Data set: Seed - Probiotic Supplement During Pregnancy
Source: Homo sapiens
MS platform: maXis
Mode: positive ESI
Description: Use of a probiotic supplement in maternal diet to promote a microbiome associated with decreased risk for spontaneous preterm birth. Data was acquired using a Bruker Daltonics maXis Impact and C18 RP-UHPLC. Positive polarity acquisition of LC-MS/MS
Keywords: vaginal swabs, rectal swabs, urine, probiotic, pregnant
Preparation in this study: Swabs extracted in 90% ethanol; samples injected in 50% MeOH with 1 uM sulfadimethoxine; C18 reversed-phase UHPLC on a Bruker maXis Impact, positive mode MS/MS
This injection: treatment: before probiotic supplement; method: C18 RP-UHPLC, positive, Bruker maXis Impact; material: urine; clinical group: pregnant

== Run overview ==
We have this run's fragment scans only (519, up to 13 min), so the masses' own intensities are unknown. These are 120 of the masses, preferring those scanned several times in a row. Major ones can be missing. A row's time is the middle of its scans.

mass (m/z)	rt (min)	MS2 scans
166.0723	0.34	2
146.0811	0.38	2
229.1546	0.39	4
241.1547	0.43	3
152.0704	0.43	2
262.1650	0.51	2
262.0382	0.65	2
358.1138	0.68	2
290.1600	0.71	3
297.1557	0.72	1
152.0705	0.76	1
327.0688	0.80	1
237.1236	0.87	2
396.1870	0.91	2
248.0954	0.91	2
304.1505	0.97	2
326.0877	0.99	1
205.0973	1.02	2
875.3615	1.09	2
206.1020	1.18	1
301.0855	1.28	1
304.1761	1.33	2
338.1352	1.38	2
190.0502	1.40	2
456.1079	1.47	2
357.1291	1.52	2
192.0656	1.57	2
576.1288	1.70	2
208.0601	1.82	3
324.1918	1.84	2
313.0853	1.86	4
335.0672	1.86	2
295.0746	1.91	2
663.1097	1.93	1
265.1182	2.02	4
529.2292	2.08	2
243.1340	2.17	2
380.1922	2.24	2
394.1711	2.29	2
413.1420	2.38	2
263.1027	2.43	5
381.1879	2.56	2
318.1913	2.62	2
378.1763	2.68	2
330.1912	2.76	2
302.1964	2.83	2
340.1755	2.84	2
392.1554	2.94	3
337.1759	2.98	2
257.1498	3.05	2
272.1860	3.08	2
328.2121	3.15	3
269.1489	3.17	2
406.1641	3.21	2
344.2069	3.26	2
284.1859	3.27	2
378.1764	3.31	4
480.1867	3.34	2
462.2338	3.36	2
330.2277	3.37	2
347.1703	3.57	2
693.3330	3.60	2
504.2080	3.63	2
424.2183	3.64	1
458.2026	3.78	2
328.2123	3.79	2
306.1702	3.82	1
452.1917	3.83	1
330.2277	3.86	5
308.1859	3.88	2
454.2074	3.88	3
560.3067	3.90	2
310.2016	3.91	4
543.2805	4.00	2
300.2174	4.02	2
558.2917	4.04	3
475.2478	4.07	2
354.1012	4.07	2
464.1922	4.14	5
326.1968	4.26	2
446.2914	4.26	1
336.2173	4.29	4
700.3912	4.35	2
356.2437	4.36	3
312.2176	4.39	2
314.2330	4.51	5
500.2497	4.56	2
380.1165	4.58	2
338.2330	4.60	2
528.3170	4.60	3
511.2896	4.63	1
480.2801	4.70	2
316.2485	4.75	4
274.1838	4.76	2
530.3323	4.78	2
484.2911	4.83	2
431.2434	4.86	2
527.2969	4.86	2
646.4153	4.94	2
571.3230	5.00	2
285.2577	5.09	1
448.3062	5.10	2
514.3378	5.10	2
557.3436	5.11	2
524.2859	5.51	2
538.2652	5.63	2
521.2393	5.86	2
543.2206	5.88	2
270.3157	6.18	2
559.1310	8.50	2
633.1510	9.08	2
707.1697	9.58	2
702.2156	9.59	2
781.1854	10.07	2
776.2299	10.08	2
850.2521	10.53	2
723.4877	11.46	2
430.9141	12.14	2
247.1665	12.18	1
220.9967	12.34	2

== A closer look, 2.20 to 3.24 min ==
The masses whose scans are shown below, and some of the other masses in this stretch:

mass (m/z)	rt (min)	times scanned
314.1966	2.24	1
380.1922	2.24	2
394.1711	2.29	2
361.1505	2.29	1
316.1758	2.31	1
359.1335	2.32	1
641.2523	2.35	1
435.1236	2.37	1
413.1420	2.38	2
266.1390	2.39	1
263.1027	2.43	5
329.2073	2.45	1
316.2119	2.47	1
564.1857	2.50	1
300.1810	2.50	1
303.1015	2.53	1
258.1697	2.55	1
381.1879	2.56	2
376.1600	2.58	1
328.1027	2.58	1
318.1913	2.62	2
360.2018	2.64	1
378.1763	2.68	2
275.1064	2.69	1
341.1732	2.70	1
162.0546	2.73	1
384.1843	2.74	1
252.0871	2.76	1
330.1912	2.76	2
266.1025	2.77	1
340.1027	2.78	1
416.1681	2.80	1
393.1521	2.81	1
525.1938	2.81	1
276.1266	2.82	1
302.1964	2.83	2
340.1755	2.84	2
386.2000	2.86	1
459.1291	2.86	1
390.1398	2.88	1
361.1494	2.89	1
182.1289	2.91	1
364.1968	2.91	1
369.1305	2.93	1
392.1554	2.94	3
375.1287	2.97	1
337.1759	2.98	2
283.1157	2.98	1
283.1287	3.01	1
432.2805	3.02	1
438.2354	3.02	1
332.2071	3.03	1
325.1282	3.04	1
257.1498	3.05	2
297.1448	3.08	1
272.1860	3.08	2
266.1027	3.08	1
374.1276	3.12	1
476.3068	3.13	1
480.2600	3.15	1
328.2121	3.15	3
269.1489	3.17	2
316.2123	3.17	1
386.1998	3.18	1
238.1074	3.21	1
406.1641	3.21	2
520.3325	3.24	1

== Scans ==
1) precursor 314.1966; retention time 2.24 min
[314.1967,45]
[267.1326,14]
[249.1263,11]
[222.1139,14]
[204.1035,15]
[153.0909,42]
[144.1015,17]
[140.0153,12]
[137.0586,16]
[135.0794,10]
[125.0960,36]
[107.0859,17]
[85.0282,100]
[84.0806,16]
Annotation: [M+H]+ of CAR 9:2;O, C16H27NO5 (rule-based lipid annotation). Only the carbons, unsaturation and extra oxygens of the chain are known.
Peak assignments:
  m/z 314.1967 C16H28NO5+ (precursor)
  m/z 153.0909 C9H13O2+
  m/z 144.1015 C7H14NO2+
  m/z 137.0586 C8H9O2+
  m/z 135.0794 C9H11O+
  m/z 125.0960 C8H13O+
  m/z 107.0859 C8H11+
  m/z 85.0282 C4H5O2+
  m/z 84.0806 C5H10N+

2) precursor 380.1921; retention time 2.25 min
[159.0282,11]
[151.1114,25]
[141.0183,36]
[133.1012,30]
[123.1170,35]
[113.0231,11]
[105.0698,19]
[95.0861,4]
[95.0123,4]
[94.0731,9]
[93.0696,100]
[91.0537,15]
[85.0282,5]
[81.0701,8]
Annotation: Ion C16H30NO9+, likely [M+NH4]+ of C16H26O9; structure open.
Peak assignments:
  m/z 159.0282 C6H7O5+
  m/z 151.1114 C10H15O+
  m/z 141.0183 C6H5O4+
  m/z 133.1012 C10H13+
  m/z 123.1170 C9H15+
  m/z 113.0231 C5H5O3+
  m/z 105.0698 C8H9+
  m/z 95.0861 C7H11+
  m/z 95.0123 C5H3O2+
  m/z 93.0696 C7H9+
  m/z 91.0537 C7H7+
  m/z 85.0282 C4H5O2+
  m/z 81.0701 C6H9+

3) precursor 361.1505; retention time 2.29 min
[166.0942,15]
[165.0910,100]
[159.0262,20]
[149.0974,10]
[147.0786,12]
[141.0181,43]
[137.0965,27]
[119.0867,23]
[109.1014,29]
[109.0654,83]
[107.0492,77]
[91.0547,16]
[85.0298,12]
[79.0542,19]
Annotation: Ion C16H25O9+, likely [M+H]+ of C16H24O9; structure open. This scan alone may not settle the call.
Peak assignments:
  m/z 165.0910 C10H13O2+
  m/z 141.0181 C6H5O4+
  m/z 137.0965 C9H13O+
  m/z 109.1014 C8H13+
  m/z 109.0654 C7H9O+
  m/z 107.0492 C7H7O+
  m/z 91.0547 C7H7+
  m/z 79.0542 C6H7+

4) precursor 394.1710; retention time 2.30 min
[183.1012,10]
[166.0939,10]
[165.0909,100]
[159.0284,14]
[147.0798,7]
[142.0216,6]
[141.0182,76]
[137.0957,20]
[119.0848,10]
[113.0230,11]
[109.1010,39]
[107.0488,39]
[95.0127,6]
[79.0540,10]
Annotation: Ion C16H28NO10+, likely [M+NH4]+ of C16H24O10; structure open.
Peak assignments:
  m/z 183.1012 C10H15O3+
  m/z 165.0909 C10H13O2+
  m/z 159.0284 C6H7O5+
  m/z 147.0798 C10H11O+
  m/z 141.0182 C6H5O4+
  m/z 137.0957 C9H13O+
  m/z 119.0848 C9H11+
  m/z 113.0230 C5H5O3+
  m/z 109.1010 C8H13+
  m/z 107.0488 C7H7O+
  m/z 95.0127 C5H3O2+
  m/z 79.0540 C6H7+

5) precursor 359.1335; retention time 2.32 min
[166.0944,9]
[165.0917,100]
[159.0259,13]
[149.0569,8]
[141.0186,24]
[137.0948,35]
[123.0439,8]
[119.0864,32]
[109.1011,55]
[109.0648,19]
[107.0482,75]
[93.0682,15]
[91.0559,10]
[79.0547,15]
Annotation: Comes out with scan 4, and the two masses fit one molecule, C16H24O10, as [M+NH4]+ there and [M+H-H2O]+ here. From this scan alone: Small ions: 123.0439 C7H7O2+, 109.1011 C8H13+, 109.0648 C7H9O+. Formula: undetermined. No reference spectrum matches.

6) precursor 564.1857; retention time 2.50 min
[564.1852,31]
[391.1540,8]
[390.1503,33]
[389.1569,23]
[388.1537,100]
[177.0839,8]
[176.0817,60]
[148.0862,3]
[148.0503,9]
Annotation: Ion C25H31ClN5O8+, likely [M+H]+ of C25H30ClN5O8; structure open.
Structure candidates for C25H30ClN5O8 [M+H]+, most likely first:
  0.21 O=C(O)C1OC(Oc2ccc(N3CCN(CCCn4nc5ccccn5c4=O)CC3)cc2Cl)C(O)C(O)C1O (in silico)
  0.79 not listed
Peak assignments:
  m/z 564.1852 C25H31ClN5O8+ (precursor)
  m/z 176.0817 C9H10N3O+
  m/z 148.0503 C7H6N3O+

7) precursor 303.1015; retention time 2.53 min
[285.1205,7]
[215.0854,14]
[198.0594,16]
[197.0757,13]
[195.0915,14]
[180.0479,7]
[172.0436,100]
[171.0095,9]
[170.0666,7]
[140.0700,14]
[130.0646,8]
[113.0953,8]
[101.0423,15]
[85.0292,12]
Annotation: Ion C12H19N2O5S+, likely [M+H]+ of C12H18N2O5S; structure open.

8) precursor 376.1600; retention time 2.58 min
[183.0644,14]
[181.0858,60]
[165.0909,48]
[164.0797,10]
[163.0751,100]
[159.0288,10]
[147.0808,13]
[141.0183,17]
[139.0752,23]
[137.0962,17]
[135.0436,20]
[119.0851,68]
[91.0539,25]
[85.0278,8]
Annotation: Ion C16H26NO9+, likely [M+NH4]+ of C16H22O9; structure open.
Peak assignments:
  m/z 183.0644 C9H11O4+
  m/z 181.0858 C10H13O3+
  m/z 165.0909 C10H13O2+
  m/z 163.0751 C10H11O2+
  m/z 159.0288 C6H7O5+
  m/z 147.0808 C10H11O+
  m/z 141.0183 C6H5O4+
  m/z 139.0752 C8H11O2+
  m/z 137.0962 C9H13O+
  m/z 135.0436 C8H7O2+
  m/z 119.0851 C9H11+
  m/z 91.0539 C7H7+
  m/z 85.0278 C4H5O2+

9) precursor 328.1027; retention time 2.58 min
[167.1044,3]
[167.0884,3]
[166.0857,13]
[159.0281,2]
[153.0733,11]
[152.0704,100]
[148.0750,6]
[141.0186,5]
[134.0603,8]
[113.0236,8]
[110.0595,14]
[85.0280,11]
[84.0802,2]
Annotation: C14H17NO8, [M+H]+: Acetaminophen glucuronide or an isomer (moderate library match). CC(=O)Nc1ccc(OC2OC(C(=O)O)C(O)C(O)C2O)cc1.
Peak assignments:
  m/z 159.0281 C6H7O5+
  m/z 152.0704 C8H10NO2+
  m/z 141.0186 C6H5O4+
  m/z 113.0236 C5H5O3+
  m/z 110.0595 C6H8NO+
  m/z 85.0280 C4H5O2+

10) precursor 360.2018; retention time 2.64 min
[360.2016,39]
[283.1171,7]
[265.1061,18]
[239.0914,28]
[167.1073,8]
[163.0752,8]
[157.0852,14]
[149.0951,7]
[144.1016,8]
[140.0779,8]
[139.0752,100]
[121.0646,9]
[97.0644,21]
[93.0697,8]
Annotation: Composition C17H30NO7+; not identified further.
Peak assignments:
  m/z 360.2016 C17H30NO7+ (precursor)
  m/z 283.1171 C14H19O6+
  m/z 265.1061 C14H17O5+
  m/z 167.1073 C10H15O2+
  m/z 163.0752 C10H11O2+
  m/z 157.0852 C8H13O3+
  m/z 149.0951 C10H13O+
  m/z 144.1016 C7H14NO2+
  m/z 139.0752 C8H11O2+
  m/z 121.0646 C8H9O+
  m/z 97.0644 C6H9O+
  m/z 93.0697 C7H9+

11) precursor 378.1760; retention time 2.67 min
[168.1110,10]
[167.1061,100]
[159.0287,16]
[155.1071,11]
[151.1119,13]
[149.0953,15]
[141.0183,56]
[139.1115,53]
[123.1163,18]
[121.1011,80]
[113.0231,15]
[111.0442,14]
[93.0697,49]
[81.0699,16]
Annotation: Ion C16H28NO9+, likely [M+NH4]+ of C16H24O9; structure open.
Peak assignments:
  m/z 167.1061 C10H15O2+
  m/z 159.0287 C6H7O5+
  m/z 155.1071 C9H15O2+
  m/z 151.1119 C10H15O+
  m/z 149.0953 C10H13O+
  m/z 141.0183 C6H5O4+
  m/z 139.1115 C9H15O+
  m/z 123.1163 C9H15+
  m/z 121.1011 C9H13+
  m/z 113.0231 C5H5O3+
  m/z 111.0442 C6H7O2+
  m/z 93.0697 C7H9+
  m/z 81.0699 C6H9+

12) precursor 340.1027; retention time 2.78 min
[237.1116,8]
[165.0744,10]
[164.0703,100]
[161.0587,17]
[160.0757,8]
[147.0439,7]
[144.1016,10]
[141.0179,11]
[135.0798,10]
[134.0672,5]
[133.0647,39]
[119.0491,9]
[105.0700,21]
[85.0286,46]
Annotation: Ion C15H18NO8+, likely [M+H]+ of C15H17NO8; structure open.
Peak assignments:
  m/z 237.1116 C13H17O4+
  m/z 164.0703 C9H10NO2+
  m/z 161.0587 C10H9O2+
  m/z 160.0757 C10H10NO+
  m/z 147.0439 C9H7O2+
  m/z 144.1016 C7H14NO2+
  m/z 141.0179 C6H5O4+
  m/z 135.0798 C9H11O+
  m/z 133.0647 C9H9O+
  m/z 119.0491 C8H7O+
  m/z 105.0700 C8H9+
  m/z 85.0286 C4H5O2+

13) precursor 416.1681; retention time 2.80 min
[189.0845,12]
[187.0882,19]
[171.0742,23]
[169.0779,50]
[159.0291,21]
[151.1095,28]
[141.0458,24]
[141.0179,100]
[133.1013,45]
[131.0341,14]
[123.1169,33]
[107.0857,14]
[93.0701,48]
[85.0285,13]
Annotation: Small ions: 141.0179 C6H5O4+, 133.1013 C10H13+, 131.0341 C5H7O4+, 123.1169 C9H15+, 107.0857 C8H11+, 93.0701 C7H9+, 85.0285 C4H5O2+. Formula: undetermined. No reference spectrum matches.

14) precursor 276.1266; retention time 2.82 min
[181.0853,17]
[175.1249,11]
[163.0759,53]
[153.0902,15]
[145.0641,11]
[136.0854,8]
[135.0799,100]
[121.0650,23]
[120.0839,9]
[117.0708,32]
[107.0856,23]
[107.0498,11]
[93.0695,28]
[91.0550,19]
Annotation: Ion formula probably C12H22NO4S+.
Peak assignments:
  m/z 181.0853 C10H13O3+
  m/z 163.0759 C10H11O2+
  m/z 153.0902 C9H13O2+
  m/z 145.0641 C10H9O+
  m/z 135.0799 C9H11O+
  m/z 121.0650 C8H9O+
  m/z 107.0856 C8H11+
  m/z 107.0498 C7H7O+
  m/z 93.0695 C7H9+
  m/z 91.0550 C7H7+

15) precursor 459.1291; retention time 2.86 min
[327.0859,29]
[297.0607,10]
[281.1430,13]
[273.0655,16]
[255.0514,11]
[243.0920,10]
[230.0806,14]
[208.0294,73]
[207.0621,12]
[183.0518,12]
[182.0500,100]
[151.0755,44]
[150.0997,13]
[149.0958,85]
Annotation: [M+H]+ of C16H22N6O8S; best candidate, uncertain: CSc1nc(NC(=O)NC(C(=O)O)C(C)O)c2ncn(C3OC(CO)C(O)C3O)c2n1.
Structure candidates for C16H22N6O8S [M+H]+, most likely first:
  0.51 CSc1nc(NC(=O)NC(C(=O)O)C(C)O)c2ncn(C3OC(CO)C(O)C3O)c2n1
  0.49 not listed
Peak assignments:
  m/z 327.0859 C11H15N6O4S+
  m/z 281.1430 C13H21N4OS+
  m/z 273.0655 C9H13N4O4S+
  m/z 243.0920 C11H17NO3S+•
  m/z 207.0621 C7H7N6O2+
  m/z 182.0500 C6H8N5S+
  m/z 149.0958 C10H13O+

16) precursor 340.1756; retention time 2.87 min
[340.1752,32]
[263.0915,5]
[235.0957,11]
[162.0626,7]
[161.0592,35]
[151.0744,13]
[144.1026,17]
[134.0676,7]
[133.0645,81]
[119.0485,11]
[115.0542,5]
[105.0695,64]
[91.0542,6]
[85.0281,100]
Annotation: Tentatively the lipid CAR 10:4;O2 (C17H25NO6, [M+H]+).
Peak assignments:
  m/z 340.1752 C17H26NO6+ (precursor)
  m/z 263.0915 C14H15O5+
  m/z 235.0957 C13H15O4+
  m/z 161.0592 C10H9O2+
  m/z 151.0744 C9H11O2+
  m/z 144.1026 C7H14NO2+
  m/z 133.0645 C9H9O+
  m/z 119.0485 C8H7O+
  m/z 115.0542 C9H7+
  m/z 105.0695 C8H9+
  m/z 91.0542 C7H7+
  m/z 85.0281 C4H5O2+

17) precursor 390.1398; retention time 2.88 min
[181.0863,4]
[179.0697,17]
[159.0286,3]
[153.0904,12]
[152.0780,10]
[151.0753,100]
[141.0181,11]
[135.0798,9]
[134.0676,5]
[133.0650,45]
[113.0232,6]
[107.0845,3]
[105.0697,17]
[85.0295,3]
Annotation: Ion C16H24NO10+, likely [M+NH4]+ of C16H20O10; structure open. Class: Organooxygen compounds.
Peak assignments:
  m/z 181.0863 C10H13O3+
  m/z 179.0697 C10H11O3+
  m/z 153.0904 C9H13O2+
  m/z 151.0753 C9H11O2+
  m/z 141.0181 C6H5O4+
  m/z 135.0798 C9H11O+
  m/z 133.0650 C9H9O+
  m/z 113.0232 C5H5O3+
  m/z 105.0697 C8H9+

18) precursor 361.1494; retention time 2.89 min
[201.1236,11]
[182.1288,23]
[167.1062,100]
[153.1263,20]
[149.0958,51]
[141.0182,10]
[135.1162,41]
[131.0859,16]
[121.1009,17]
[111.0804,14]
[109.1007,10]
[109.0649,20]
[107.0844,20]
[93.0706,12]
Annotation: Ion C16H25O9+, likely [M+H]+ of C16H24O9; structure open.
Peak assignments:
  m/z 167.1062 C10H15O2+
  m/z 153.1263 C10H17O+
  m/z 149.0958 C10H13O+
  m/z 141.0182 C6H5O4+
  m/z 135.1162 C10H15+
  m/z 131.0859 C10H11+
  m/z 121.1009 C9H13+
  m/z 111.0804 C7H11O+
  m/z 109.1007 C8H13+
  m/z 109.0649 C7H9O+
  m/z 107.0844 C8H11+
  m/z 93.0706 C7H9+

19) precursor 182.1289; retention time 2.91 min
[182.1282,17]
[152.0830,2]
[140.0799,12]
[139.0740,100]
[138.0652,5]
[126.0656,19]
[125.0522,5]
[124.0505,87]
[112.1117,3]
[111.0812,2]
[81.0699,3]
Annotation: Ion C9H16N3O+, likely [M+H]+ of C9H15N3O; structure open.
Peak assignments:
  m/z 182.1282 C9H16N3O+ (precursor)
  m/z 139.0740 C6H9N3O+•
  m/z 138.0652 C6H8N3O+ (loss of C3H8)
  m/z 126.0656 C5H8N3O+ (loss of C4H8)
  m/z 124.0505 C5H6N3O+ (loss of C4H10)

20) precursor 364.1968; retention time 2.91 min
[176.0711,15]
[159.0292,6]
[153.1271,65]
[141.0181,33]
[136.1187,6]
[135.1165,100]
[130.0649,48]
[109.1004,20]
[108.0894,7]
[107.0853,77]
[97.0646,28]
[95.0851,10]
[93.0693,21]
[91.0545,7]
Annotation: Composition C16H30NO8+; not identified further.
Peak assignments:
  m/z 176.0711 C10H10NO2+
  m/z 159.0292 C6H7O5+
  m/z 153.1271 C10H17O+
  m/z 141.0181 C6H5O4+
  m/z 135.1165 C10H15+
  m/z 109.1004 C8H13+
  m/z 107.0853 C8H11+
  m/z 97.0646 C6H9O+
  m/z 95.0851 C7H11+
  m/z 93.0693 C7H9+
  m/z 91.0545 C7H7+

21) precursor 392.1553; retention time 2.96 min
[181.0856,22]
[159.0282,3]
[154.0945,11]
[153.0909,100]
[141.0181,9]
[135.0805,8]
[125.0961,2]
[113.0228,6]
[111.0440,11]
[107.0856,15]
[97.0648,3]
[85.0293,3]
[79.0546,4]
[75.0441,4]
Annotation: Ion C16H26NO10+, likely [M+NH4]+ of C16H22O10; structure open.
Peak assignments:
  m/z 181.0856 C10H13O3+
  m/z 153.0909 C9H13O2+
  m/z 141.0181 C6H5O4+
  m/z 135.0805 C9H11O+
  m/z 113.0228 C5H5O3+
  m/z 111.0440 C6H7O2+
  m/z 107.0856 C8H11+
  m/z 79.0546 C6H7+
  m/z 75.0441 C3H7O2+

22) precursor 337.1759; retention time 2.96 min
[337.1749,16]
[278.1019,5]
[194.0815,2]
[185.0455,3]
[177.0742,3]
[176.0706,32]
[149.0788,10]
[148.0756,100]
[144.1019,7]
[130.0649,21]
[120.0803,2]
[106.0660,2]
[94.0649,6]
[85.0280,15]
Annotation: Ion formula probably C17H25N2O5+.
Structure candidates for C17H24N2O5 [M+H]+, most likely first:
  0.14 C[N+](C)(C)CC(CC(=O)[O-])OC(=O)CCC(=O)Nc1ccccc1 (in silico)
  0.86 not listed
Peak assignments:
  m/z 337.1749 C17H25N2O5+ (precursor)
  m/z 278.1019 C14H16NO5+ (loss of C3H9N)
  m/z 176.0706 C10H10NO2+
  m/z 148.0756 C9H10NO+
  m/z 144.1019 C7H14NO2+
  m/z 130.0649 C9H8N+
  m/z 94.0649 C6H8N+
  m/z 85.0280 C4H5O2+

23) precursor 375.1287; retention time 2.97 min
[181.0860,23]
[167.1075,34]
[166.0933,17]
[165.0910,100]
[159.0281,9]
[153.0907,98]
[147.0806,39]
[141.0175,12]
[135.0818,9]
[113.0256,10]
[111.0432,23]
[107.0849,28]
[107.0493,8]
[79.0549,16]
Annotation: Appears at about the same time as scan 21, and the two masses fit one molecule, C16H22O10, as [M+NH4]+ there and [M+H]+ here. That would make the ion C16H23O10+.
Peak assignments:
  m/z 181.0860 C10H13O3+
  m/z 165.0910 C10H13O2+
  m/z 159.0281 C6H7O5+
  m/z 153.0907 C9H13O2+
  m/z 147.0806 C10H11O+
  m/z 141.0175 C6H5O4+
  m/z 111.0432 C6H7O2+
  m/z 107.0849 C8H11+
  m/z 107.0493 C7H7O+
  m/z 79.0549 C6H7+

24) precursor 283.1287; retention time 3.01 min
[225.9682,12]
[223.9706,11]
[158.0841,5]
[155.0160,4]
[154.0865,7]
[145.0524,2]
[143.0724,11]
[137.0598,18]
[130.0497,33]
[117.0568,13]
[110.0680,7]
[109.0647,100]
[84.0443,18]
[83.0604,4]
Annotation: Ion C13H19N2O5+, likely [M+H]+ of C13H18N2O5; structure open.
Peak assignments:
  m/z 154.0865 C8H12NO2+
  m/z 143.0724 C10H9N+•
  m/z 137.0598 C8H9O2+
  m/z 130.0497 C5H8NO3+
  m/z 117.0568 C8H7N+•
  m/z 109.0647 C7H9O+
  m/z 84.0443 C4H6NO+

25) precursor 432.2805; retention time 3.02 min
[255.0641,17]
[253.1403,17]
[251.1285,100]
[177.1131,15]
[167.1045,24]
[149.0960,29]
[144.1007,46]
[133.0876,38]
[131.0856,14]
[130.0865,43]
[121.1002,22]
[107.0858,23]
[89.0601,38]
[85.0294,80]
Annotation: Composition C18H42NO10+; not identified further. This scan alone may not settle the call.

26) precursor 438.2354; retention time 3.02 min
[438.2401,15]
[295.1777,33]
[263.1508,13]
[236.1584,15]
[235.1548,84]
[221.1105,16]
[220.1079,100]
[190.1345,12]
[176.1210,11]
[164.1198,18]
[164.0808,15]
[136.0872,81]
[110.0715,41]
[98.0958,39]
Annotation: Mass differences fit C8H13NO5 to 235.1548. Small ions: 136.0872 C7H10N3+, 110.0715 C5H8N3+, 98.0958 C6H12N+. Formula: undetermined. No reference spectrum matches.

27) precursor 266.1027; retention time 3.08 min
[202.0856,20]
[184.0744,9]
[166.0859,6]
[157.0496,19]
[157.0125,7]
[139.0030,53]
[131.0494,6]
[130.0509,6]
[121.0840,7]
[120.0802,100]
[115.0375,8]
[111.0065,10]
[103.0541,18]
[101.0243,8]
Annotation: Likely N-succinyl-phenylalanine, O=C(O)CCC(=O)NC(Cc1ccccc1)C(=O)O (C13H15NO5, [M+H]+).
Structure candidates for C13H15NO5 [M+H]+, most likely first:
  0.73 N-succinyl-phenylalanine, O=C(O)CCC(=O)NC(Cc1ccccc1)C(=O)O
  0.27 not listed
Peak assignments:
  m/z 202.0856 C12H12NO2+ (loss of CH2O2 + H2O)
  m/z 166.0859 C9H12NO2+ (*NC(Cc1ccccc1)C(=O)O)
  m/z 157.0496 C7H9O4+
  m/z 157.0125 C6H5O5+
  m/z 131.0494 C9H7O+
  m/z 120.0802 C8H10N+ phenylalanine immonium
  m/z 111.0065 C5H3O3+
  m/z 103.0541 C8H7+

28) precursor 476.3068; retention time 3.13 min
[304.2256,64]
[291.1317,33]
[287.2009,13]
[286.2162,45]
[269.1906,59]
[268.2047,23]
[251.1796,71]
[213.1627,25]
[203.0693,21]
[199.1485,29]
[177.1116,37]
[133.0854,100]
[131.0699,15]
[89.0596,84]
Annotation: Likely decaethylene glycol, OCCOCCOCCOCCOCCOCCOCCOCCOCCOCCO (C20H42O11, [M+NH4]+). Class: Organooxygen compounds.
Structure candidates for C20H42O11 [M+NH4]+, most likely first:
  0.85 decaethylene glycol, OCCOCCOCCOCCOCCOCCOCCOCCOCCOCCO
  0.15 not listed
Peak assignments:
  m/z 251.1796 C19H23+
  m/z 213.1627 C16H21+
  m/z 203.0693 C12H11O3+
  m/z 199.1485 C15H19+
  m/z 177.1116 C8H17O4+ (*CCOCCOCCOCCO)
  m/z 133.0854 C6H13O3+ (*CCOCCOCCO)
  m/z 131.0699 C6H11O3+
  m/z 89.0596 C4H9O2+ (*CCOCCO)

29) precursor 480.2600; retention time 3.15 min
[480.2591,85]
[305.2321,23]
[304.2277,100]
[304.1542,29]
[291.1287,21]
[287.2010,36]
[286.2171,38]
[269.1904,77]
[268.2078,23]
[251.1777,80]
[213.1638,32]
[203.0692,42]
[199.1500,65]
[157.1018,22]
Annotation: Ion C25H38NO8+, likely [M+H]+ of C25H37NO8; structure open.
Peak assignments:
  m/z 480.2591 C25H38NO8+ (precursor)
  m/z 304.2277 C19H30NO2+
  m/z 304.1542 C17H22NO4+
  m/z 287.2010 C19H27O2+
  m/z 286.2171 C19H28NO+
  m/z 269.1904 C19H25O+
  m/z 213.1638 C16H21+
  m/z 203.0692 C12H11O3+
  m/z 157.1018 C12H13+

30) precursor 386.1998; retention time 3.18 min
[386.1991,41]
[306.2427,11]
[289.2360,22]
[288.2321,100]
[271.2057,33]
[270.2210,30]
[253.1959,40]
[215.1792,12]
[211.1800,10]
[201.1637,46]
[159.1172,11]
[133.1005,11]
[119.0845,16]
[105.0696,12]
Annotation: Mass differences fit SO3 to 306.2427. Small ions: 133.1005 C10H13+, 105.0696 C8H9+. Formula: undetermined. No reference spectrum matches.

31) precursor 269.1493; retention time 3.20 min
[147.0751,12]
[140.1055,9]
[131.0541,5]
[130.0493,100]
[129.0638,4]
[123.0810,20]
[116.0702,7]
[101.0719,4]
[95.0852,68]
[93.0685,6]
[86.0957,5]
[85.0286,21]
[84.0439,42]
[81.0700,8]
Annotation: Ion C13H21N2O4+, likely [M+H]+ of C13H20N2O4; structure open.
Peak assignments:
  m/z 130.0493 C5H8NO3+
  m/z 123.0810 C8H11O+
  m/z 116.0702 C5H10NO2+
  m/z 95.0852 C7H11+
  m/z 86.0957 C5H12N+
  m/z 85.0286 C4H5O2+
  m/z 84.0439 C4H6NO+
  m/z 81.0700 C6H9+

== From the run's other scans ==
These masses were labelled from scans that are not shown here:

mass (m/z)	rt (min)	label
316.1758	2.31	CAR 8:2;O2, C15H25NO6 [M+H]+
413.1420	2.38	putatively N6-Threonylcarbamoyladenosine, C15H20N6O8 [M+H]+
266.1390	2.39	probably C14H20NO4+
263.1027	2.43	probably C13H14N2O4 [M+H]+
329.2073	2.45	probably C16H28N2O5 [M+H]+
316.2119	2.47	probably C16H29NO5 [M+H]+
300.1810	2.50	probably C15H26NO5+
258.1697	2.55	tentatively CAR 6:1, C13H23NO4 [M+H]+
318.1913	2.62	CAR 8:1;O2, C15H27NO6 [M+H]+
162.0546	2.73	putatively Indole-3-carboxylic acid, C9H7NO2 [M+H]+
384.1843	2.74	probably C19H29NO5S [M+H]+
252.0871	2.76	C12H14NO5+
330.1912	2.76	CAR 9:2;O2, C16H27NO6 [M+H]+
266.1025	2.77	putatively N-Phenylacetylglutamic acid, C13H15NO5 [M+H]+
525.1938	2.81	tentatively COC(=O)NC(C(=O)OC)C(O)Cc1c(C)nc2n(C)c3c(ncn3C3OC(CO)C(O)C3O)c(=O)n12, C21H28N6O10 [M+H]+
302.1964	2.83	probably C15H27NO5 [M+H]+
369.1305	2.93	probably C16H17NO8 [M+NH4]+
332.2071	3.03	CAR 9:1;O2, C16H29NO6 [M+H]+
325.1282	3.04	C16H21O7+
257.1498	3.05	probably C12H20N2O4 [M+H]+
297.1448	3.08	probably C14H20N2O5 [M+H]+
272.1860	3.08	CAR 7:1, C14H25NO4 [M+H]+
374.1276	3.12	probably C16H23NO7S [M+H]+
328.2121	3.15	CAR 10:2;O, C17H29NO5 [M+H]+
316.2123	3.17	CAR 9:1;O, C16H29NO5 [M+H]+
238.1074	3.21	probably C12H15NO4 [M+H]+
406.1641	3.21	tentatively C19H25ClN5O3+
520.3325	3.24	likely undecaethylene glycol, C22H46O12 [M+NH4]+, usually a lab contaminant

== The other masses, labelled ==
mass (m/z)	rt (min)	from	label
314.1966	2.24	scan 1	CAR 9:2;O, C16H27NO5 [M+H]+
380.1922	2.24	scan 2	probably C16H26O9 [M+NH4]+
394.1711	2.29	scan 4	probably C16H24O10 [M+NH4]+
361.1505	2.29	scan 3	probably C16H24O9 [M+H]+
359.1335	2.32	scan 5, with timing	probably [M+H-H2O]+ of the molecule that gives 394.1711 (C16H24O10)
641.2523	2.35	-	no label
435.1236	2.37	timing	probably [M+Na]+ of the molecule that gives 413.1420 (putatively N6-Threonylcarbamoyladenosine)
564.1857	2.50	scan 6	probably C25H30ClN5O8 [M+H]+
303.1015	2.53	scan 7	probably C12H18N2O5S [M+H]+
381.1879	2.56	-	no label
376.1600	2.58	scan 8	probably C16H22O9 [M+NH4]+
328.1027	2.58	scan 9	tentatively Acetaminophen glucuronide or an isomer, C14H17NO8 [M+H]+
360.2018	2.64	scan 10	C17H30NO7+
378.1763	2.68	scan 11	probably C16H24O9 [M+NH4]+
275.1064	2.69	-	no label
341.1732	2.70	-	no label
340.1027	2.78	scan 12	probably C15H17NO8 [M+H]+
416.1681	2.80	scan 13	no label
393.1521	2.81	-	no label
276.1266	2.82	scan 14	tentatively C12H22NO4S+
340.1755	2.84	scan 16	tentatively CAR 10:4;O2, C17H25NO6 [M+H]+
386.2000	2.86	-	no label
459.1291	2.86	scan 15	tentatively CSc1nc(NC(=O)NC(C(=O)O)C(C)O)c2ncn(C3OC(CO)C(O)C3O)c2n1, C16H22N6O8S [M+H]+
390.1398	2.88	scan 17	probably C16H20O10 [M+NH4]+
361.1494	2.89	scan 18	probably C16H24O9 [M+H]+
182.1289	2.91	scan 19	probably C9H15N3O [M+H]+
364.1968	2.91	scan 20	C16H30NO8+
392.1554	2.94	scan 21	probably C16H22O10 [M+NH4]+
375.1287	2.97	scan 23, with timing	probably [M+H]+ of the molecule that gives 392.1554 (C16H22O10)
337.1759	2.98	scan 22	tentatively C17H25N2O5+
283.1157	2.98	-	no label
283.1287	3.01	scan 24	probably C13H18N2O5 [M+H]+
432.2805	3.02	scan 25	probably C18H42NO10+
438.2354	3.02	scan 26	no label
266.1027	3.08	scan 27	likely N-succinyl-phenylalanine, C13H15NO5 [M+H]+
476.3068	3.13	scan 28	likely decaethylene glycol, C20H42O11 [M+NH4]+, usually a lab contaminant
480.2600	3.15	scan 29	probably C25H37NO8 [M+H]+
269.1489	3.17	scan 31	probably C13H20N2O4 [M+H]+
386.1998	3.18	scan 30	no label

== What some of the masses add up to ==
- At 2.29 min, 2 masses probably come from one molecule, C16H24O10: 394.1711 [M+NH4]+ and 359.1335 [M+H-H2O]+.
- At 2.38 min, 2 masses probably come from one molecule, putatively N6-Threonylcarbamoyladenosine (C15H20N6O8): 413.1420 [M+H]+ and 435.1236 [M+Na]+.
- At 2.94 min, 2 masses probably come from one molecule, C16H22O10: 392.1554 [M+NH4]+ and 375.1287 [M+H]+.